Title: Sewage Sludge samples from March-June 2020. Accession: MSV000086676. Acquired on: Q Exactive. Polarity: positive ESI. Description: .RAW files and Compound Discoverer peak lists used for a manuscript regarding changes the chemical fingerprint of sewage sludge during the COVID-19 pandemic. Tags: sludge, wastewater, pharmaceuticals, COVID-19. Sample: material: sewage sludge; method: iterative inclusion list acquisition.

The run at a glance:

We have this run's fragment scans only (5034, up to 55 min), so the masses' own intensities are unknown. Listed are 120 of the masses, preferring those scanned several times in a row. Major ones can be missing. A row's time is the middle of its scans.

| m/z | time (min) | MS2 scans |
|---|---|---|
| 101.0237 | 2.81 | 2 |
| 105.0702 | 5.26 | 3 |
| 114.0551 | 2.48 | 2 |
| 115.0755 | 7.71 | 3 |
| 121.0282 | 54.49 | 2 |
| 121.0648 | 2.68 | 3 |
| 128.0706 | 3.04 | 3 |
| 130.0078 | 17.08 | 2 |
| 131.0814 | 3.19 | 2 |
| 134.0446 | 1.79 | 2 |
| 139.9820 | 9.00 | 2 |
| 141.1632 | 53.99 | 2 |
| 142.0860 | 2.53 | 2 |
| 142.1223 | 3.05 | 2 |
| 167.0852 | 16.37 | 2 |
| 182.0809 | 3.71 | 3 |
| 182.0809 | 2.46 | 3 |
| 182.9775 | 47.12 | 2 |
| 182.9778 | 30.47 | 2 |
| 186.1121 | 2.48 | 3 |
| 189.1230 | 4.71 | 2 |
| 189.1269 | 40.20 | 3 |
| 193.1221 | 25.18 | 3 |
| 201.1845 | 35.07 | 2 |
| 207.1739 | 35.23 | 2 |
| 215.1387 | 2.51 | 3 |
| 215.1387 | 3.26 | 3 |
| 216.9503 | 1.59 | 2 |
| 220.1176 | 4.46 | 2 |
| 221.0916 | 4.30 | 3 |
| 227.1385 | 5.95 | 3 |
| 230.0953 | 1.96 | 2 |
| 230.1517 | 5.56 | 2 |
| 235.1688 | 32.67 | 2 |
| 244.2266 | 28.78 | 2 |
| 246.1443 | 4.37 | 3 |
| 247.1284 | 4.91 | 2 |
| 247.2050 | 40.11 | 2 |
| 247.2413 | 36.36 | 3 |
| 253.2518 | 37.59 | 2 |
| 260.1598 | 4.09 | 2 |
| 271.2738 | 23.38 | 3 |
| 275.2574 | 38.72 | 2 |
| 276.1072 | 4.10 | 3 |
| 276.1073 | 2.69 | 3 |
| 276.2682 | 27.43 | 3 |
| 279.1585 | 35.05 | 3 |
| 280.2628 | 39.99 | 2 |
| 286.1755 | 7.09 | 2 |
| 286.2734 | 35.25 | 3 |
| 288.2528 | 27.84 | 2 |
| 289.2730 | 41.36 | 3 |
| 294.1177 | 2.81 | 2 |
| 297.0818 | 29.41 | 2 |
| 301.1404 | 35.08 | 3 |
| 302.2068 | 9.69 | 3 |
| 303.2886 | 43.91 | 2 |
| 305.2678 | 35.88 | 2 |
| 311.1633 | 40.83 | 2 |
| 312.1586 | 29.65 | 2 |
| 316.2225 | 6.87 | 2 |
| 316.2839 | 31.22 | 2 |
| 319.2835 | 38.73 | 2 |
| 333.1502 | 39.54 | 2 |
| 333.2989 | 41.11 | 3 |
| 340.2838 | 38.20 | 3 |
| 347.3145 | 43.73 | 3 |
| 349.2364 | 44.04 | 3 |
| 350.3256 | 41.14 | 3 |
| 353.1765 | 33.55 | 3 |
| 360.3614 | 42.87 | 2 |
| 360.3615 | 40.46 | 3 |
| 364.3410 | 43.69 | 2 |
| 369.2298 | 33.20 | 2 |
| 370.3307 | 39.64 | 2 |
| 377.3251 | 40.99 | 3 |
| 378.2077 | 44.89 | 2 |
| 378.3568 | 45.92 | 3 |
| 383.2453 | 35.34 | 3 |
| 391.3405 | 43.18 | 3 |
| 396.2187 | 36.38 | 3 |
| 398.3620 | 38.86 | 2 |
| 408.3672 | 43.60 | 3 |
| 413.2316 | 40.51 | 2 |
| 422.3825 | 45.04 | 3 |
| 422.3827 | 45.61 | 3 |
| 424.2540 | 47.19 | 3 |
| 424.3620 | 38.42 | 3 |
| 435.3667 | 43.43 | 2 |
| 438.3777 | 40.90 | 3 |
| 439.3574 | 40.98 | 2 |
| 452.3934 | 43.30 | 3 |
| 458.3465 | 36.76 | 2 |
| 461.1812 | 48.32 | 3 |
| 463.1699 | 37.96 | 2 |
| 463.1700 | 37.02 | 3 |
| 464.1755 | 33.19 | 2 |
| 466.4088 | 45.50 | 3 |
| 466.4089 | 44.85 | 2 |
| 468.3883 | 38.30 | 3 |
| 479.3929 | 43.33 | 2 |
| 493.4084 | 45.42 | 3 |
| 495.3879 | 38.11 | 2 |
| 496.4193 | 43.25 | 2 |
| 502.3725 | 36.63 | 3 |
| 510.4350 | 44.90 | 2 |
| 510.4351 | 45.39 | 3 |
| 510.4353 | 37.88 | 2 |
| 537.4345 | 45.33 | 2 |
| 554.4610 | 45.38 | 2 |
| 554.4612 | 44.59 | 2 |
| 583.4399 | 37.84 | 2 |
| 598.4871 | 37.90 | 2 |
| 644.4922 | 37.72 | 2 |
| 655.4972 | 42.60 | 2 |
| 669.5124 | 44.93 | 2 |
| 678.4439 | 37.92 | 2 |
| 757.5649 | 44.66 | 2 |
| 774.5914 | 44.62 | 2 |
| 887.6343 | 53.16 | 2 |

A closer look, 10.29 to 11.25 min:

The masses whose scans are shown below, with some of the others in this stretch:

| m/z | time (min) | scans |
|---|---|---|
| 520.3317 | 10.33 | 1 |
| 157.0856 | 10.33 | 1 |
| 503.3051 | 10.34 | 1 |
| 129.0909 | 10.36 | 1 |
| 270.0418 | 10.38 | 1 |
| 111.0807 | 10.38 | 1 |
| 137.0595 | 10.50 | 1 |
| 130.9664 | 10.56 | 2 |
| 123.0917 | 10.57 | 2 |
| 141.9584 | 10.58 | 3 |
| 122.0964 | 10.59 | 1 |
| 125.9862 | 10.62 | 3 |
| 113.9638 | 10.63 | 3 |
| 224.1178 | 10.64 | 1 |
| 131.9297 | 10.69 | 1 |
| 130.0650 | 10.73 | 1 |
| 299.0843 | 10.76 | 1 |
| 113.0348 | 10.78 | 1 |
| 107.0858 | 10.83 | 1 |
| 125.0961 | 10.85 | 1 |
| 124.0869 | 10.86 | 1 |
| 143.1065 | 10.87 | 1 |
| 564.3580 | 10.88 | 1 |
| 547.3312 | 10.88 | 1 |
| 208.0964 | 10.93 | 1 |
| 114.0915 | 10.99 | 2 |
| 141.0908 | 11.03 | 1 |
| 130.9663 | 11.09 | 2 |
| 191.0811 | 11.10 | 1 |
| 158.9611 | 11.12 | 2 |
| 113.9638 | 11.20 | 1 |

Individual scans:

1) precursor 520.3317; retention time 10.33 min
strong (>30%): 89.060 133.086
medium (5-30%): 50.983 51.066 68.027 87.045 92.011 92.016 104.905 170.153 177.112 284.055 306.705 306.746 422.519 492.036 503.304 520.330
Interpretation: Tentatively undecaethylene glycol, OCCOCCOCCOCCOCCOCCOCCOCCOCCOCCOCCO (C22H46O12, [M+NH4]+). This ion alone may not settle the call.

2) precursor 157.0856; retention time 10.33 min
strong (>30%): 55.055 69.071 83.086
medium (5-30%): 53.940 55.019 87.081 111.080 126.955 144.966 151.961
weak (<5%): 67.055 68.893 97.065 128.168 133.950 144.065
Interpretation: Fragments: 111.080 C7H11O+, 83.086 C6H11+, 69.071 C5H9+, 55.055 C4H7+. Composition C8H13O3+; not identified further.

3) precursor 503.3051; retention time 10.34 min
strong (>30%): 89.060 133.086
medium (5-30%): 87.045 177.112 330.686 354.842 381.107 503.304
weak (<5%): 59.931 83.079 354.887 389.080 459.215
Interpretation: Comes out with scan 1, and together they fit one molecule, C22H46O12, as [M+NH4]+ there and [M+H]+ here. Fragments: 133.086 C6H13O3+, 89.060 C4H9O2+. [M+H]+ of C22H46O12, probably undecaethylene glycol, OCCOCCOCCOCCOCCOCCOCCOCCOCCOCCOCCO. Likely class: Organooxygen compounds.
Possible structures for C22H46O12 [M+H]+ (probability):
  undecaethylene glycol, OCCOCCOCCOCCOCCOCCOCCOCCOCCOCCOCCO (0.85)
  not listed (0.15)

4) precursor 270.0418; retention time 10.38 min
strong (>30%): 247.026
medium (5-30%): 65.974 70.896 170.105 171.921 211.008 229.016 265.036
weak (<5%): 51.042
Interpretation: Likely metal adduct ion.

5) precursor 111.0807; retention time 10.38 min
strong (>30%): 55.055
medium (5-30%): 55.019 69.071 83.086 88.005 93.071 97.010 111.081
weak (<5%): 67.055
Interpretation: Mass differences fit CO to 83.086, C2H2O to 69.071, C4H8 to 55.019. Fragments with one fitting formula: 93.071 C7H9+.

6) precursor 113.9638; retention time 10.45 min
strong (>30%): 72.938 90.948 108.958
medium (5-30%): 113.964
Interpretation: Reads as iron adduct ion (FeC2H4NO+).

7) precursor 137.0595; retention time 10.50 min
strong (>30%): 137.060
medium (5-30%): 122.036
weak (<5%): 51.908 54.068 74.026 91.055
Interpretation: Mass differences fit CH2O2 to 91.055. C8H9O2+; most likely C8H8O2 as [M+H]+. No structure assigned.
Possible structures for C8H8O2 [M+H]+ (probability):
  2,7-dimethyl-6-oxabicyclo[3.1.1]hepta-1,3,5(7)-trien-3-ol, Cc1c(O)cc2c(C)c1O2 (0.07)
  4,5-dimethyl-7-oxabicyclo[4.1.0]hepta-1(6),2,4-trien-3-ol, Cc1c(O)cc2c(c1C)O2 (0.05)
  7-methyl-2H-furo[2,3-c]pyran, CC1=C2OCC=C2C=CO1 (0.05)
  not listed (0.83)

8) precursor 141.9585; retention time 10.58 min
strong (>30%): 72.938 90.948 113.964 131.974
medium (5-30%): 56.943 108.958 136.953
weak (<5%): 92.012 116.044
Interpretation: Likely inorganic or metal-containing ion.

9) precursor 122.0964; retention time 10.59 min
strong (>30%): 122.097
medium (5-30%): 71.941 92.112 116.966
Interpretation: Best ion formula, uncertain: C8H12N+. A better scan would help confirm this.

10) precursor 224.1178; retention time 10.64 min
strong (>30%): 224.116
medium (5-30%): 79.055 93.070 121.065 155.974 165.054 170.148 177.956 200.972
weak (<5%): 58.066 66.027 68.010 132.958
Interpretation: Fragments with one fitting formula: 93.070 C7H9+, 79.055 C6H7+.

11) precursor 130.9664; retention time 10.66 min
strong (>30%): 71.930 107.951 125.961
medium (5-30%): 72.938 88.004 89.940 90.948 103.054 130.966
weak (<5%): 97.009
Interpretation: Likely inorganic or metal-containing ion.

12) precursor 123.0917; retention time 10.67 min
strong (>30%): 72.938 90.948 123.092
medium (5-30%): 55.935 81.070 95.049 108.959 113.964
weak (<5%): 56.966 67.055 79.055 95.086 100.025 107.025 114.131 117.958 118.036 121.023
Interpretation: Best ion formula, uncertain: C7H11N2+. This spectrum alone may not be enough to confirm it. Much of the strong signal is not assigned to this ion.

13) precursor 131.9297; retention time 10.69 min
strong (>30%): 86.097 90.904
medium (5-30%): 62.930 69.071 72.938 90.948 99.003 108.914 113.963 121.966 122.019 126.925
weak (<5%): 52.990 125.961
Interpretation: Likely inorganic or metal-containing ion.

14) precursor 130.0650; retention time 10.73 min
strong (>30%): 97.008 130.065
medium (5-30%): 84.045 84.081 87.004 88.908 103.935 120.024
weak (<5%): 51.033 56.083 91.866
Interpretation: Composition C9H8N+; not identified further. A better scan would help confirm this.

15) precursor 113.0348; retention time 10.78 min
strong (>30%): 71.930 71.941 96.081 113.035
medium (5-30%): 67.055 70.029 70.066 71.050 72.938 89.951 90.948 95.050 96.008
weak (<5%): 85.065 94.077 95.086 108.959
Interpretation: Mass differences fit NH3 to 96.008, HNCO to 70.029. Fragments: 96.008 C4H2NO2+, 70.029 C3H4NO+. Best ion formula, uncertain: C4H5N2O2+.

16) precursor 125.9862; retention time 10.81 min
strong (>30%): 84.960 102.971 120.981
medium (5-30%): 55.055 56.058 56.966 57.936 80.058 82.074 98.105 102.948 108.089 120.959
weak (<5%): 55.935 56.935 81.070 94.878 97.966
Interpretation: Likely inorganic or metal-containing ion.

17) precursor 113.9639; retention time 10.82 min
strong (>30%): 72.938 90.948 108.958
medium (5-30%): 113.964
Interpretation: Reads as iron adduct ion (FeC2H4NO+).

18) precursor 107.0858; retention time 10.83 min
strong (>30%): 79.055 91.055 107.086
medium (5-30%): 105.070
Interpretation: Fragment formulas: 91.055 C7H7+, 79.055 C6H7+. Composition C8H11+; not identified further.

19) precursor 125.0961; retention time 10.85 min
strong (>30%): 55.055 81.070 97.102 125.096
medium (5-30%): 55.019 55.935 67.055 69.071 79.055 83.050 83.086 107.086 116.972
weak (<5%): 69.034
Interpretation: Composition C8H13O+; not identified further. May be an in-source fragment.

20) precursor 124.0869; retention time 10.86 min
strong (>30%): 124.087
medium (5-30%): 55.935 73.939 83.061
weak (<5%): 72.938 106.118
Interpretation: Best ion formula, uncertain: C6H10N3+. A better scan would help confirm this.

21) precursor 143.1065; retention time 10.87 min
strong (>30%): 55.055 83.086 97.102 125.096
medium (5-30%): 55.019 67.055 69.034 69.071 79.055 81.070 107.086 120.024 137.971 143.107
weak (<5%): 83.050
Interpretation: Mass differences fit H2O to 125.096, 2 H2O to 107.086, CH2O2 to 97.102, C2H4O2 to 83.086. Fragment formulas: 125.096 C8H13O+, 107.086 C8H11+, 97.102 C7H13+, 83.086 C6H11+, 69.071 C5H9+, 55.055 C4H7+. Tentatively gamma-Octanolactone, CCCCC1CCC(=O)O1 (C8H14O2, [M+H]+).
Possible structures for C8H14O2 [M+H]+ (probability):
  gamma-Octanolactone, CCCCC1CCC(=O)O1 (0.50)
  CCCC1CCCC(=O)O1 (0.17)
  not listed (0.33)

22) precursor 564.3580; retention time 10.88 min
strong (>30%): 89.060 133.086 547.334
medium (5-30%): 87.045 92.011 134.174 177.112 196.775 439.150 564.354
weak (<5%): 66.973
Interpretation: Assigned ions: 547.334 C24H51O13+, 133.086 C6H13O3+, 89.060 C4H9O2+. dodecaethylene glycol, OCCOCCOCCOCCOCCOCCOCCOCCOCCOCCOCCOCCO; C24H50O13, [M+NH4]+. No standard was run.
Possible structures for C24H50O13 [M+NH4]+ (probability):
  dodecaethylene glycol, OCCOCCOCCOCCOCCOCCOCCOCCOCCOCCOCCOCCO (0.95)
  not listed (0.05)

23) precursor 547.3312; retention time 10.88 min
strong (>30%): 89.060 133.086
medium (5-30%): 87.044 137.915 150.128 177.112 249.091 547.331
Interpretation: Appears at about the same time as scan 22, and the two masses fit one molecule, C24H50O13, as [M+NH4]+ there and [M+H]+ here. Fragments: 133.086 C6H13O3+, 89.060 C4H9O2+. [M+H]+ of C24H50O13, probably dodecaethylene glycol, OCCOCCOCCOCCOCCOCCOCCOCCOCCOCCOCCOCCO. Likely class: Organooxygen compounds.
Possible structures for C24H50O13 [M+H]+ (probability):
  dodecaethylene glycol, OCCOCCOCCOCCOCCOCCOCCOCCOCCOCCOCCOCCO (0.83)
  not listed (0.17)

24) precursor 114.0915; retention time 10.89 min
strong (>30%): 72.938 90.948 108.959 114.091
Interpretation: Best ion formula, uncertain: C6H12NO+. Much of the strong signal is not assigned to this ion.

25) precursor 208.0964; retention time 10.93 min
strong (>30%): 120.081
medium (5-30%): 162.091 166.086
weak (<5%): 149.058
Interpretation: Peaks explained: 166.086 C9H12NO2+, 120.081 C8H10N+. N-acetylphenylalanine, CC(=O)NC(Cc1ccccc1)C(=O)O; C11H13NO3, [M+H]+. No standard was run.
Possible structures for C11H13NO3 [M+H]+ (probability):
  N-acetylphenylalanine, CC(=O)NC(Cc1ccccc1)C(=O)O (0.92)
  not listed (0.08)

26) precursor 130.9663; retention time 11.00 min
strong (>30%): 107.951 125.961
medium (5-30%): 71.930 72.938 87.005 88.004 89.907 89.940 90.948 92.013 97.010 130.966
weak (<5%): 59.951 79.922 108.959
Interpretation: Likely inorganic or metal-containing ion.

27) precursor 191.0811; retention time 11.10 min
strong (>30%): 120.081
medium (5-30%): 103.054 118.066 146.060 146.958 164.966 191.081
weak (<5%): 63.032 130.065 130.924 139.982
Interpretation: Mass differences fit CH3NO to 146.060. Peaks explained: 146.060 C9H8NO+, 120.081 C8H10N+, 118.066 C8H8N+. C10H11N2O2+; most likely C10H10N2O2 as [M+H]+. No structure assigned.
Possible structures for C10H10N2O2 [M+H]+ (probability):
  5-benzylhydantoin, O=C1NC(=O)C(Cc2ccccc2)N1 (0.36)
  not listed (0.64)

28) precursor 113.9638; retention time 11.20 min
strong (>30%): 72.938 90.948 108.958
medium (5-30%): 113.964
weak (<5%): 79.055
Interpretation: Reads as iron adduct ion (FeC2H4NO+).

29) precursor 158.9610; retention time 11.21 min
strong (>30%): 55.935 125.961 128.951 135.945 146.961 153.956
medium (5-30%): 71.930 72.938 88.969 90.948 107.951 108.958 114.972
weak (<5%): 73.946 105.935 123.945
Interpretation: Likely inorganic or metal-containing ion.

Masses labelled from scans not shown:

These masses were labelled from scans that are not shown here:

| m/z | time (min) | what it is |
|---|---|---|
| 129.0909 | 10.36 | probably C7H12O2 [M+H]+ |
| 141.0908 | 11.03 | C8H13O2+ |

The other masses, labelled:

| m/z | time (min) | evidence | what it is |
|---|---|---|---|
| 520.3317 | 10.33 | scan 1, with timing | probably [M+NH4]+ of the molecule that gives 503.3051 (likely undecaethylene glycol), usually a lab contaminant |
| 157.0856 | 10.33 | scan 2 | C8H13O3+ |
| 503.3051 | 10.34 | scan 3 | likely undecaethylene glycol, C22H46O12 [M+H]+, usually a lab contaminant |
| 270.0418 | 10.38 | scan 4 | probably a metal adduct ion |
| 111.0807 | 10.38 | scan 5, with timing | probably [M+H-H2O]+ of the molecule that gives 129.0909 (C7H12O2) |
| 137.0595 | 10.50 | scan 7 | probably C8H8O2 [M+H]+ |
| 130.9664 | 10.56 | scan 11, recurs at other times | probably an inorganic or metal-containing ion (perhaps background, or a peak's tail) |
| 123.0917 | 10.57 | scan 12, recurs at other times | tentatively C7H11N2+ (the spectrum may be mixed) (perhaps background, or a peak's tail) |
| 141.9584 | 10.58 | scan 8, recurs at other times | probably an inorganic or metal-containing ion (perhaps background, or a peak's tail) |
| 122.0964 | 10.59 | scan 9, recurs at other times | tentatively C8H12N+ (perhaps background, or a peak's tail) |
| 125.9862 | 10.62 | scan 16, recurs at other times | probably an inorganic or metal-containing ion (perhaps background, or a peak's tail) |
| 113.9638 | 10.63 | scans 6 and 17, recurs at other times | probably an iron adduct ion (perhaps background, or a peak's tail) |
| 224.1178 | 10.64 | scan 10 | unlabelled |
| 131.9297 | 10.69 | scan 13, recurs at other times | probably an inorganic or metal-containing ion (perhaps background, or a peak's tail) |
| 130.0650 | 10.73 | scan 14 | probably C9H8N+ |
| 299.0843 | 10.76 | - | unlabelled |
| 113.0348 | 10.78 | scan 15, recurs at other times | tentatively C4H5N2O2+ (perhaps background, or a peak's tail) |
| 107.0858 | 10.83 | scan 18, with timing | probably [M+H-2H2O]+ of the molecule that gives 143.1065 (tentatively gamma-Octanolactone) |
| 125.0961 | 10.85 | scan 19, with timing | probably [M+H-H2O]+ of the molecule that gives 143.1065 (tentatively gamma-Octanolactone) |
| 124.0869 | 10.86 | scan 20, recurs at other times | tentatively C6H10N3+ (perhaps background, or a peak's tail) |
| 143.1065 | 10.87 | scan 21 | tentatively gamma-Octanolactone, C8H14O2 [M+H]+ |
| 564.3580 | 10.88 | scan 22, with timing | probably [M+NH4]+ of the molecule that gives 547.3312 (likely dodecaethylene glycol), usually a lab contaminant |
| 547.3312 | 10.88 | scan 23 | likely dodecaethylene glycol, C24H50O13 [M+H]+, usually a lab contaminant |
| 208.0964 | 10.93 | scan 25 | N-acetylphenylalanine, C11H13NO3 [M+H]+ |
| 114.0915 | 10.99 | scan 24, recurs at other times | tentatively C6H12NO+ (the spectrum may be mixed) (perhaps background, or a peak's tail) |
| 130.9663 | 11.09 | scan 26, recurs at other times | probably an inorganic or metal-containing ion (perhaps background, or a peak's tail) |
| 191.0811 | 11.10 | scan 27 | probably C10H10N2O2 [M+H]+ |
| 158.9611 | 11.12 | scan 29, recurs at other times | probably an inorganic or metal-containing ion (perhaps background, or a peak's tail) |
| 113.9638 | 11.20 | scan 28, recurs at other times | probably an iron adduct ion (perhaps background, or a peak's tail) |

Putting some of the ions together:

- At 10.34 min, 2 masses probably come from one molecule, likely undecaethylene glycol (C22H46O12), usually a lab contaminant: 503.3051 [M+H]+ and 520.3317 [M+NH4]+.
- At 10.36 min, 2 masses probably come from one molecule, C7H12O2: 129.0909 [M+H]+ and 111.0807 [M+H-H2O]+.
- At 10.87 min, 3 masses probably come from one molecule, tentatively gamma-Octanolactone (C8H14O2): 143.1065 [M+H]+, 125.0961 [M+H-H2O]+ and 107.0858 [M+H-2H2O]+.
- At 10.88 min, 2 masses probably come from one molecule, likely dodecaethylene glycol (C24H50O13), usually a lab contaminant: 547.3312 [M+H]+ and 564.3580 [M+NH4]+.